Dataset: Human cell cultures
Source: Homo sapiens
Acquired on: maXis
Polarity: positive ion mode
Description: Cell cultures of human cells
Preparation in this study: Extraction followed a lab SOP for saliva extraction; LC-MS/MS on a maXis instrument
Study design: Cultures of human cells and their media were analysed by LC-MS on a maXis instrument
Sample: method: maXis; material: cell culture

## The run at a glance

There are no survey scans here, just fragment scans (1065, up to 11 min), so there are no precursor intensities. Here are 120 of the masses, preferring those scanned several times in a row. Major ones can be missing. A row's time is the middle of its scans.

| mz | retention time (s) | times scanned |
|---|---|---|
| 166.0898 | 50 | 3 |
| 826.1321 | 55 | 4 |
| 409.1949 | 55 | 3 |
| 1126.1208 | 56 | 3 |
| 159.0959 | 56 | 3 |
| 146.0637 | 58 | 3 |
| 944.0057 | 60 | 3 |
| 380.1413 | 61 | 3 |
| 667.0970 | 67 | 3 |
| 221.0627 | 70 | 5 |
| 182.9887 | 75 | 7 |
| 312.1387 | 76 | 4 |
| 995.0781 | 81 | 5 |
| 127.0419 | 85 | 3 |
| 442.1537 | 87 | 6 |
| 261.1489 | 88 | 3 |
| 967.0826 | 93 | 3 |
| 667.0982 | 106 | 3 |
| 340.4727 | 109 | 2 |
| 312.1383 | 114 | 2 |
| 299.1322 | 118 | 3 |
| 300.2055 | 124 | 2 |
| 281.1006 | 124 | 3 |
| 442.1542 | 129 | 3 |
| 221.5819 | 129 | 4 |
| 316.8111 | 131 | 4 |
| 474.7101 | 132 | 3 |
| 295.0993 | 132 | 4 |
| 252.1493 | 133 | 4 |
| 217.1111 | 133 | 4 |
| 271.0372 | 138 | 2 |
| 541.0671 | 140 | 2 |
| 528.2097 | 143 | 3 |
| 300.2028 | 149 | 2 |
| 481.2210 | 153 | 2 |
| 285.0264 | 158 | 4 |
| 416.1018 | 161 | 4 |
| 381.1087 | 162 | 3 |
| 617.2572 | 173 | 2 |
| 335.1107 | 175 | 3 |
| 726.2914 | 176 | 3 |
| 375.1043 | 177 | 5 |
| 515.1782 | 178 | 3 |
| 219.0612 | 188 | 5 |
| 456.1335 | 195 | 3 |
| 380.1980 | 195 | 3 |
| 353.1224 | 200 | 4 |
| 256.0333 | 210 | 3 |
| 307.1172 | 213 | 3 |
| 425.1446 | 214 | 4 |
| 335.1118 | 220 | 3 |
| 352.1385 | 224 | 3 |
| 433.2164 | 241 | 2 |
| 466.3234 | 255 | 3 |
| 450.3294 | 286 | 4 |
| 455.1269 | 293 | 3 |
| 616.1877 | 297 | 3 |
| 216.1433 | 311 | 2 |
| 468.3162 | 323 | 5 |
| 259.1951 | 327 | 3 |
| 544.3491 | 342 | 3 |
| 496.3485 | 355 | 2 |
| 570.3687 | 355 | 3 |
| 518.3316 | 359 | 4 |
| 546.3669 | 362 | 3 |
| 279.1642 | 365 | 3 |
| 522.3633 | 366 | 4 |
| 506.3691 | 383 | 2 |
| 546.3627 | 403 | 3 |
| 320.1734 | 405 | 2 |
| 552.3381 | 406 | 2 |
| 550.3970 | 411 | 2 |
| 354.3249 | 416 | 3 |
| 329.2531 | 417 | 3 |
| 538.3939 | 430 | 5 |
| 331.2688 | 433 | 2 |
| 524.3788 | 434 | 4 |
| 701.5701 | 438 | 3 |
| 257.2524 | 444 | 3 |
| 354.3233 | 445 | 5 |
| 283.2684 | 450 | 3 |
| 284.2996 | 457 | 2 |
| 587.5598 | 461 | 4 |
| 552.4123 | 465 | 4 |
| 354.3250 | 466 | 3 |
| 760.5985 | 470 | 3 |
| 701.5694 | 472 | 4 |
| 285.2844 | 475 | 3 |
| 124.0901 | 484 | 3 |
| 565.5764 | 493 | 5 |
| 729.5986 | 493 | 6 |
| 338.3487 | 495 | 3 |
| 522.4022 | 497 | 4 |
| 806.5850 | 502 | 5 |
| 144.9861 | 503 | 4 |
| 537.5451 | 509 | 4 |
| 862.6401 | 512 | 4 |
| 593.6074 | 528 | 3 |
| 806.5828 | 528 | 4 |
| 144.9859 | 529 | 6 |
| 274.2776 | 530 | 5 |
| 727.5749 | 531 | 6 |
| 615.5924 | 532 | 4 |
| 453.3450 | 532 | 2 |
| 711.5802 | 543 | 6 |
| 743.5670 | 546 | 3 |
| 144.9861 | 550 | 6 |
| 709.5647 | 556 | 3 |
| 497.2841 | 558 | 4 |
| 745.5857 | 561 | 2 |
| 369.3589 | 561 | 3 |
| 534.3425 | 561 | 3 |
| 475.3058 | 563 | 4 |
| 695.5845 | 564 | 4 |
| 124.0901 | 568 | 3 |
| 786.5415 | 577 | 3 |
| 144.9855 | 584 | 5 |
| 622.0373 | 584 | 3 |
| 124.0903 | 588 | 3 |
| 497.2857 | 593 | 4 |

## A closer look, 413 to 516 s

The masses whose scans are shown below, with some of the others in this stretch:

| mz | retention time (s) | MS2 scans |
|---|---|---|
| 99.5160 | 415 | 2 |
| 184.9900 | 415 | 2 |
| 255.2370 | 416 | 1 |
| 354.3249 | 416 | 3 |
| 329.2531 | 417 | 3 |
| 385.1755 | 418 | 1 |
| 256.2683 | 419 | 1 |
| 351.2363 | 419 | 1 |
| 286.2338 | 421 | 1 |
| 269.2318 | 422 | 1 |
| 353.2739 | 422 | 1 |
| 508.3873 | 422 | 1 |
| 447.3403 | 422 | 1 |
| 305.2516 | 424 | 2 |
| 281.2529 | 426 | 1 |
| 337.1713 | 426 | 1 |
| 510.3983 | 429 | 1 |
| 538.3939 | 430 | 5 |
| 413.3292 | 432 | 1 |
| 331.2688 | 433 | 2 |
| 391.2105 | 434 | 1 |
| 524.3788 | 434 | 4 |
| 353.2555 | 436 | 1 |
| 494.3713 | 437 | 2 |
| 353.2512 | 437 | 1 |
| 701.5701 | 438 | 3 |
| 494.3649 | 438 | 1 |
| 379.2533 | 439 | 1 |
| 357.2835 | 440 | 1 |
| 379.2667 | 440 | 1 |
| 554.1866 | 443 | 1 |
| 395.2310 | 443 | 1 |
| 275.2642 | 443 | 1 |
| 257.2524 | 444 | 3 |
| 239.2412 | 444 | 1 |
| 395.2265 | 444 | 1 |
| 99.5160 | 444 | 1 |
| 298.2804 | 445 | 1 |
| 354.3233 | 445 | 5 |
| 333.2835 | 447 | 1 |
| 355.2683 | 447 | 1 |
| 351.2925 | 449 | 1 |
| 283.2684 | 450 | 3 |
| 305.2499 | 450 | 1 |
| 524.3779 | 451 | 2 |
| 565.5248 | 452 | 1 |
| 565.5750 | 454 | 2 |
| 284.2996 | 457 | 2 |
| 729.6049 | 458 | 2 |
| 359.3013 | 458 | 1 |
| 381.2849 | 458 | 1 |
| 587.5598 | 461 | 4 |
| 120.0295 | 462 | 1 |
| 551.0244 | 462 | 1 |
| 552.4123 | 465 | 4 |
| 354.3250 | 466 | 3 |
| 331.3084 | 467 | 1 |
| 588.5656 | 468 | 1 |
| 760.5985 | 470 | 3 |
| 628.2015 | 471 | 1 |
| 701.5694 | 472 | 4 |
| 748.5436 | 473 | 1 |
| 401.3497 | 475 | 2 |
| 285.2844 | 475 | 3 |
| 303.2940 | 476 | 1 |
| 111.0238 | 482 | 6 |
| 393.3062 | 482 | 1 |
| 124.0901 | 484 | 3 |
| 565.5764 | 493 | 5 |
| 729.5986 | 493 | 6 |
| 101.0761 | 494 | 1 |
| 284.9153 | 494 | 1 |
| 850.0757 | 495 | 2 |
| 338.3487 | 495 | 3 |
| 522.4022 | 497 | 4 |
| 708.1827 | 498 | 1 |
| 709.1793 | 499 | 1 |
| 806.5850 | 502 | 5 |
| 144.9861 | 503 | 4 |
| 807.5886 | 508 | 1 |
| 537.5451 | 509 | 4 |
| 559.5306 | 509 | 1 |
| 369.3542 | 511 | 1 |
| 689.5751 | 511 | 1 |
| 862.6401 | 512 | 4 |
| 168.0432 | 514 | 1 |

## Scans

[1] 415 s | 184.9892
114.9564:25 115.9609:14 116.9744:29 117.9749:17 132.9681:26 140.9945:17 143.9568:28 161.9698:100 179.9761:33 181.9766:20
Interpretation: Reads as inorganic or metal-containing ion. (p = 0.80)

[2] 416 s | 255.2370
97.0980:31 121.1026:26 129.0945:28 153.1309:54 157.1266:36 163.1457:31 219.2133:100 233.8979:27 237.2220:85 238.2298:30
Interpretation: Mass differences fit 2 H2O to 219.2133. No formula scored well. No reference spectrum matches.

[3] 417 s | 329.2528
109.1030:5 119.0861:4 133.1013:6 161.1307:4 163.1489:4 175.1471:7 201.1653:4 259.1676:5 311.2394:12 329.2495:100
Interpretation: Ion formula probably C22H33O2+. (p = 0.84).
Peaks:
329.2495: C22H33O2+ precursor
311.2394: C22H31O+ loss of H2O
259.1676: C17H23O2+ loss of C5H10
201.1653: C15H21+ loss of C7H12O2
175.1471: C13H19+ loss of C9H14O2
163.1489: C12H19+ loss of C10H14O2
133.1013: C10H13+ loss of C12H20O2
119.0861: C9H11+
109.1030: C8H13+

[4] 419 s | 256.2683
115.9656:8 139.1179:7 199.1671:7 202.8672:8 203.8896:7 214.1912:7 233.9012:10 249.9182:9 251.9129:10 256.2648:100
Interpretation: Ion formula probably C16H34NO+. This spectrum alone may not be enough to confirm it.

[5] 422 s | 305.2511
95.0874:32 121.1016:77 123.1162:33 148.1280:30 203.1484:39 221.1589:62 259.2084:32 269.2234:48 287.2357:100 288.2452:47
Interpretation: Ion formula C20H33O2+; adduct and structure open.

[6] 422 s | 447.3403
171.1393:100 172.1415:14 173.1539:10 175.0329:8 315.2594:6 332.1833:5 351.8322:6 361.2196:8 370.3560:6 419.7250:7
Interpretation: Tentatively Tetraethylene glycol di(2-ethylhexanoate), CCCCC(CC)C(=O)OCCOCCOCCOCCOC(=O)C(CC)CCCC (C24H46O7, [M+H]+). This scan alone may not settle the call. (p = 0.63).
Peaks:
361.2196: C18H33O7+ loss of C6H14
173.1539: C10H21O2+
171.1393: C10H19O2+
Structure candidates for C24H46O7 [M+H]+, most likely first:
Tetraethylene glycol di(2-ethylhexanoate), CCCCC(CC)C(=O)OCCOCCOCCOCCOC(=O)C(CC)CCCC (63%)
not listed (37%)

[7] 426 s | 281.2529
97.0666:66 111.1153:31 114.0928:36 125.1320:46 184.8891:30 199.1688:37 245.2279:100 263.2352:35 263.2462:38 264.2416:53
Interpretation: No formula scored well. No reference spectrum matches.

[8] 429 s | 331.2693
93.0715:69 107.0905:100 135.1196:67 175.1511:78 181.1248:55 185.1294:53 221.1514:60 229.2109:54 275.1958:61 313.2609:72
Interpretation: By mass alone: 93.0715 C7H9+. No formula scored well. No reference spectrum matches.

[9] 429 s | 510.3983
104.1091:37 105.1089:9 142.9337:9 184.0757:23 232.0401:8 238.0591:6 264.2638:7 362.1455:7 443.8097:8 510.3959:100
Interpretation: Likely formula C26H56NO6P ([M+H]+, ion C26H57NO6P+).

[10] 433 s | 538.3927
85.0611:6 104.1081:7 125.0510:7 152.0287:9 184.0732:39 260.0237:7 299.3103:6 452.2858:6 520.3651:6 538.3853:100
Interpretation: Level 3: LPC 19:0 | C27H56NO7P | [M+H]+.
Peaks:
538.3853: C27H57NO7P+ precursor
184.0732: C5H15NO4P+
104.1081: C5H14NO+

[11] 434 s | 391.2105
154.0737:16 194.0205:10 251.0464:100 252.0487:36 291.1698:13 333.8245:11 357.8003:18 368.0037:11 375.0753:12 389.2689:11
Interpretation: Ion formula probably C22H32O4P+. This scan alone may not settle the call. Some main peaks are unassigned, so the spectrum may be mixed.

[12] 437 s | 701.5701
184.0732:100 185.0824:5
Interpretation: Likely formula C39H77N2O6P ([M+H]+, ion C39H78N2O6P+). (p = 0.98).
Peaks:
184.0732: C5H15NO4P+

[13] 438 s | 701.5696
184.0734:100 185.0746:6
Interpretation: Likely formula C39H77N2O6P ([M+H]+, ion C39H78N2O6P+). (p = 0.99). Likely class: Sphingolipids.
Peaks:
184.0734: C5H15NO4P+

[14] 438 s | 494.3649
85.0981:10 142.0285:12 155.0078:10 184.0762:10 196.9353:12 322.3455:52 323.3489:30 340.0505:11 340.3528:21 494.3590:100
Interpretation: A weak lead: LPE O-20:1, C25H52NO6P, [M+H]+.

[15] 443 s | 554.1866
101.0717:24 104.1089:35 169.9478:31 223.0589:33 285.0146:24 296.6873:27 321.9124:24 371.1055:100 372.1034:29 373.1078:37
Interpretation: By mass alone: 104.1089 C5H14NO+, 101.0717 C4H9N2O+. Commonly read as 104.1089 (choline), though other structures fit. No formula scored well. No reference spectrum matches.

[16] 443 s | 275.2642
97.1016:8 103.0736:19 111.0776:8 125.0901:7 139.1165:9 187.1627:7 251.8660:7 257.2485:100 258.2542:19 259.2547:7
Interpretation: No formula scored well. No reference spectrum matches.

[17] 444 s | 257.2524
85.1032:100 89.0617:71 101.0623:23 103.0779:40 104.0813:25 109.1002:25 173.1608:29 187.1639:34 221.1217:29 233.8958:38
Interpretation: Ion formula probably C16H33O2+. This scan alone may not settle the call.

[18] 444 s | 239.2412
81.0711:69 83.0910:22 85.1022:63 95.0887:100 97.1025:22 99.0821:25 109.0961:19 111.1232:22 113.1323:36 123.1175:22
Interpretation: Likely formula C16H32O2 ([M+H-H2O]+, ion C16H31O+). This scan alone may not settle the call. (p = 0.86).
Peaks:
123.1175: C9H15+ loss of C7H16O
113.1323: C8H17+ loss of C8H14O
99.0821: C6H11O+ loss of C10H20
97.1025: C7H13+ loss of C9H18O
85.1022: C6H13+ loss of C10H18O
81.0711: C6H9+ loss of C10H22O

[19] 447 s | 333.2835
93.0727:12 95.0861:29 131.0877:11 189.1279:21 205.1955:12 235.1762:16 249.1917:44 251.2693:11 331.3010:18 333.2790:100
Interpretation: Ion formula probably C22H37O2+. This scan alone may not settle the call.

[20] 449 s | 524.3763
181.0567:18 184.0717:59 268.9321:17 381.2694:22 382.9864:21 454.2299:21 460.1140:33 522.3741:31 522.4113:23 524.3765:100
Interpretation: Ion formula probably C26H55NO7P+.

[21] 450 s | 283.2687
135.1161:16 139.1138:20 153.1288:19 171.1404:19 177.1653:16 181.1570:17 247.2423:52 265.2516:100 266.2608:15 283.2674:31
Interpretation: Ion formula C18H35O2+; adduct and structure open. (p = 1.00).
Peaks:
283.2674: C18H35O2+ precursor
265.2516: C18H33O+ loss of H2O
247.2423: C18H31+ loss of 2 H2O
171.1404: C10H19O2+ loss of C8H16
153.1288: C10H17O+ loss of C8H18O
139.1138: C9H15O+ loss of C9H20O
135.1161: C10H15+

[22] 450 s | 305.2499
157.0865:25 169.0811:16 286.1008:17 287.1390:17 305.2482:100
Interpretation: Ion formula C18H34NaO2+; adduct and structure open. This ion alone may not settle the call.

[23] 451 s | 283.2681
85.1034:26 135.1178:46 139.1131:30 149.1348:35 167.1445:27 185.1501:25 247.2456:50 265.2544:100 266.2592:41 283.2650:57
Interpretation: Ion formula C18H35O2+; adduct and structure open. This scan alone may not settle the call. (p = 0.96).
Peaks:
283.2650: C18H35O2+ precursor
265.2544: C18H33O+ loss of H2O
247.2456: C18H31+ loss of 2 H2O
167.1445: C11H19O+ loss of C7H16O
149.1348: C11H17+
139.1131: C9H15O+ loss of C9H20O
135.1178: C10H15+

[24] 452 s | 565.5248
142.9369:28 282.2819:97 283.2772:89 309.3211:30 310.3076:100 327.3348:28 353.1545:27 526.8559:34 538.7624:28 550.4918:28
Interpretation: Ion formula probably C36H69O4+. This scan alone may not settle the call.

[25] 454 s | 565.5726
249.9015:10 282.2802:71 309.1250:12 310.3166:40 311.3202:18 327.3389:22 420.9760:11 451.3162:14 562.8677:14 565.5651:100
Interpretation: Ion formula C36H73N2O2+; adduct and structure open. This scan alone may not settle the call.

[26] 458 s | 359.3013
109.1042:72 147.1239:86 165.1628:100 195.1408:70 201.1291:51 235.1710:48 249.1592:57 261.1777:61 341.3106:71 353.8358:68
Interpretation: By mass alone: 147.1239 C5H15N4O+. No formula scored well. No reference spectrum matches.

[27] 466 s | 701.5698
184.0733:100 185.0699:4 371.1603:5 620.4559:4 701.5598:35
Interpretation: A weak lead: SM 34:2;O2, C39H77N2O6P, [M+H]+. This scan alone may not settle the call. (p = 0.68).
Peaks:
701.5598: C39H78N2O6P+ precursor
184.0733: C5H15NO4P+

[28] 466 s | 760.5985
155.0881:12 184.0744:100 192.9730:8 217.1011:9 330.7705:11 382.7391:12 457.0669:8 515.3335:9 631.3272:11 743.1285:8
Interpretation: Likely formula C42H82NO8P ([M+H]+, ion C42H83NO8P+). This scan alone may not settle the call. (p = 0.75)

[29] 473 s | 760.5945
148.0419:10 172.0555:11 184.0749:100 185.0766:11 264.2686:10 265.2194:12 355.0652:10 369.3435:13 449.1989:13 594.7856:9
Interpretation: Fragments are those of a phosphatidylcholine. Mass fits PC 34:1, C42H82NO8P, as [M+H]+.
Peaks:
265.2194: C17H29O2+
264.2686: C18H34N+

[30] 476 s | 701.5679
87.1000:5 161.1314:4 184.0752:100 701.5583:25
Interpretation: Level 3: SM 34:2;O2 | C39H77N2O6P | [M+H]+.
Peaks:
701.5583: C39H78N2O6P+ precursor
161.1314: C12H17+

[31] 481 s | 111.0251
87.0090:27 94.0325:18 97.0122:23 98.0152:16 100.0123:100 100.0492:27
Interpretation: No formula scored well. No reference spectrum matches.

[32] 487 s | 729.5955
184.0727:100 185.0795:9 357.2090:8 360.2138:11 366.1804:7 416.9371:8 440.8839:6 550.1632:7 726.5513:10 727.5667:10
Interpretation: SM 36:2;O2, C41H81N2O6P, [M+H]+; sphingomyelin by its class-specific fragments.
Peaks:
184.0727: C5H15NO4P+

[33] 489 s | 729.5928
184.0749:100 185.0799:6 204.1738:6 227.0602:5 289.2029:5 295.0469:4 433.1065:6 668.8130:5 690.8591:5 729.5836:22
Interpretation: Lipid: SM 36:2;O2 (C41H81N2O6P, [M+H]+).
Peaks:
204.1738: C14H22N+

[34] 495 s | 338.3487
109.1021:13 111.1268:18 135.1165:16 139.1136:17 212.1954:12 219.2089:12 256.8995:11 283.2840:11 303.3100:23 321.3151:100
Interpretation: Mass differences fit H2O + NH3 to 303.3100. By mass alone: 109.1021 C8H13+. No formula scored well. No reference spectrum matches.

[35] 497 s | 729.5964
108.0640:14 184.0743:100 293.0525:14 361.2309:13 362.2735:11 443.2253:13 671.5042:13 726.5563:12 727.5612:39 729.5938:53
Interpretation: [M+H]+ of SM 36:2;O2, C41H81N2O6P (rule-based lipid annotation).
Peaks:
729.5938: C41H82N2O6P+ precursor
184.0743: C5H15NO4P+

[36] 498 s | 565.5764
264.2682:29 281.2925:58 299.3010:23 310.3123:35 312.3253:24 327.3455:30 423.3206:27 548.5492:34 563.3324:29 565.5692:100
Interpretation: Ion formula probably C36H73N2O2+. This scan alone may not settle the call.

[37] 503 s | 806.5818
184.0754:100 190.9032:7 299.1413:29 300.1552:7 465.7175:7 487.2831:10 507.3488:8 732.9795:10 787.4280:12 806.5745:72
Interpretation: A weak lead: PC 38:6, C46H80NO8P, [M+H]+. This scan alone may not settle the call. (p = 0.64).
Peaks:
806.5745: C46H81NO8P+ precursor
507.3488: C26H52O7P+
487.2831: C25H44O7P+

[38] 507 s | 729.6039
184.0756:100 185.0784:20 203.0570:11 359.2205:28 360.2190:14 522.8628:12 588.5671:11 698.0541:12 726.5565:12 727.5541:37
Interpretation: Ion formula probably C41H82N2O6P+. This scan alone may not settle the call.

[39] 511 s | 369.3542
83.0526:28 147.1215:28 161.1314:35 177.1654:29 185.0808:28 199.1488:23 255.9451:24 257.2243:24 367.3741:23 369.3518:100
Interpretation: Ion formula probably C27H45+. This scan alone may not settle the call.

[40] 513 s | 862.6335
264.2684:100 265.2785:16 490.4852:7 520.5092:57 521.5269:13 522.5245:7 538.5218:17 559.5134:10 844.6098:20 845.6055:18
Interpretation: Likely formula C46H87NO13 ([M+H]+, ion C46H88NO13+). (p = 0.99). Likely class: Sphingolipids.
Peaks:
845.6055: C46H85O13+ loss of NH3
844.6098: C46H86NO12+ loss of H2O
559.5134: C37H67O3+
538.5218: C34H68NO3+
522.5245: C34H68NO2+
521.5269: C35H69O2+
520.5092: C34H66NO2+
264.2684: C18H34N+

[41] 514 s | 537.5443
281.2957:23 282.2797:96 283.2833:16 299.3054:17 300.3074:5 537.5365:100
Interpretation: Tentatively N-[2-(hexadecanoylamino)ethyl]hexadecanamide, CCCCCCCCCCCCCCCC(=O)NCCNC(=O)CCCCCCCCCCCCCCC or a related isomer (C34H68N2O2, [M+H]+). (p = 0.68).
Peaks:
537.5365: C34H69N2O2+ precursor
299.3054: C18H39N2O+
282.2797: C18H36NO+
281.2957: C18H37N2+

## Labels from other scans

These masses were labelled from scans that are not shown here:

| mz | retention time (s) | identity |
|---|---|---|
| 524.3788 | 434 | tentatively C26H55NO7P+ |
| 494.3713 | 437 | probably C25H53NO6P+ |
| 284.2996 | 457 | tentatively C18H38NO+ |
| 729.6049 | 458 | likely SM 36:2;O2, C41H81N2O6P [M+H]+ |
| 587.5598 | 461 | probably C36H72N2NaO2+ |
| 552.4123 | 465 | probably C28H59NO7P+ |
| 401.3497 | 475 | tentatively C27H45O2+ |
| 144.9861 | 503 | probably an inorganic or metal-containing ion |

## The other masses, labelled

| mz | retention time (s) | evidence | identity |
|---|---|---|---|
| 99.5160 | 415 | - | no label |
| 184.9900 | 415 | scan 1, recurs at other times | probably an inorganic or metal-containing ion (perhaps background, or a peak's tail) |
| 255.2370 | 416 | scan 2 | no label |
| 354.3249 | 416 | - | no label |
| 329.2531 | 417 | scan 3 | tentatively C22H33O2+ |
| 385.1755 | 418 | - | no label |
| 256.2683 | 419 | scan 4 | tentatively C16H34NO+ |
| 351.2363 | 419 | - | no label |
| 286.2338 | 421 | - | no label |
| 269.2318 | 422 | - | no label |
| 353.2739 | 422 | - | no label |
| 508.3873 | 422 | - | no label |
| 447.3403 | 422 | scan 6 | tentatively Tetraethylene glycol di(2-ethylhexanoate), C24H46O7 [M+H]+, usually a lab contaminant |
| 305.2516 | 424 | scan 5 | probably C20H33O2+ |
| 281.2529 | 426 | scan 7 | no label |
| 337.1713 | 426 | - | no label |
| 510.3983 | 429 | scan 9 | probably C26H56NO6P [M+H]+ |
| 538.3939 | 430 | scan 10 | LPC 19:0, C27H56NO7P [M+H]+ |
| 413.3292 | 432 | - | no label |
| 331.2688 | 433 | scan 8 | no label |
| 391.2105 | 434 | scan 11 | tentatively C22H32O4P+ (the spectrum may be mixed) |
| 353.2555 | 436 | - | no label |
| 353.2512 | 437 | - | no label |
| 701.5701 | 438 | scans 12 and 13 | probably C39H77N2O6P [M+H]+ |
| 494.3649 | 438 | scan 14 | tentatively LPE O-20:1, C25H52NO6P [M+H]+ |
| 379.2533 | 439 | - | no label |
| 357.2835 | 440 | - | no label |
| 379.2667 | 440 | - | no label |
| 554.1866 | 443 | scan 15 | no label |
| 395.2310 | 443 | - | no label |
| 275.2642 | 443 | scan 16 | no label |
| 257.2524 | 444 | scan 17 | tentatively C16H33O2+ |
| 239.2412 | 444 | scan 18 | probably C16H32O2 [M+H-H2O]+ |
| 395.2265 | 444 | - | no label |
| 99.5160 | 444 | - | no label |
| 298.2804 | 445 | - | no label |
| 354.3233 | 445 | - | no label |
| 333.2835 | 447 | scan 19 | tentatively C22H37O2+ |
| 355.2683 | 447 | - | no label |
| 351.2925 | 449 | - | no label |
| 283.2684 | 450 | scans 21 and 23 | C18H35O2+ |
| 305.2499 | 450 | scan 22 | probably C18H34NaO2+ |
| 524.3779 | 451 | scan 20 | tentatively C26H55NO7P+ |
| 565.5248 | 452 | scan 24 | tentatively C36H69O4+ |
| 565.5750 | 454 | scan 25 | probably C36H73N2O2+ |
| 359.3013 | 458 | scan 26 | no label |
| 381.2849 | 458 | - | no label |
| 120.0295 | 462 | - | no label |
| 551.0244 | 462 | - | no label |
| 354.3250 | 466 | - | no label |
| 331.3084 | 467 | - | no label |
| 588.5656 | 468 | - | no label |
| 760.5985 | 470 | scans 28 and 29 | PC 34:1, C42H82NO8P [M+H]+ |
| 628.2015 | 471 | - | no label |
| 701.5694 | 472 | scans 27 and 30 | SM 34:2;O2, C39H77N2O6P [M+H]+ |
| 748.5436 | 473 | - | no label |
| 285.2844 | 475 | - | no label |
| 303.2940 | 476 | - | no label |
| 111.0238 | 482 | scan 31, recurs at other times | no label (perhaps background, or a peak's tail) |
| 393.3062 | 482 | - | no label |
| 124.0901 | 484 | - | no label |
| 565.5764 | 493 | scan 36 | tentatively C36H73N2O2+ |
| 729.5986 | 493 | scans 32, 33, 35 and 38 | SM 36:2;O2, C41H81N2O6P [M+H]+ |
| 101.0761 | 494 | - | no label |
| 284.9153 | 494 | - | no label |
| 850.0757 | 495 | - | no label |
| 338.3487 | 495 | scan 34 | no label |
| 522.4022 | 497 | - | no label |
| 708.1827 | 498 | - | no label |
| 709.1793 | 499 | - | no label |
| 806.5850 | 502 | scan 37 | tentatively PC 38:6, C46H80NO8P [M+H]+ |
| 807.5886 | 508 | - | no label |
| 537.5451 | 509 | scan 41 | tentatively N-[2-(hexadecanoylamino)ethyl]hexadecanamide or an isomer, C34H68N2O2 [M+H]+, usually a lab contaminant |
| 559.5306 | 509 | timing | probably [M+Na]+ of the molecule that gives 537.5451 (tentatively N-[2-(hexadecanoylamino)ethyl]hexadecanamide or an isomer), usually a lab contaminant |
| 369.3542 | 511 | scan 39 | tentatively C27H45+ |
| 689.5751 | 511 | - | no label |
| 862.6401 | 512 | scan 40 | probably C46H87NO13 [M+H]+ |
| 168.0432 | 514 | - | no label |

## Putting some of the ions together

- At 509 s, 2 masses probably come from one molecule, tentatively N-[2-(hexadecanoylamino)ethyl]hexadecanamide or an isomer (C34H68N2O2), usually a lab contaminant: 537.5451 [M+H]+ and 559.5306 [M+Na]+.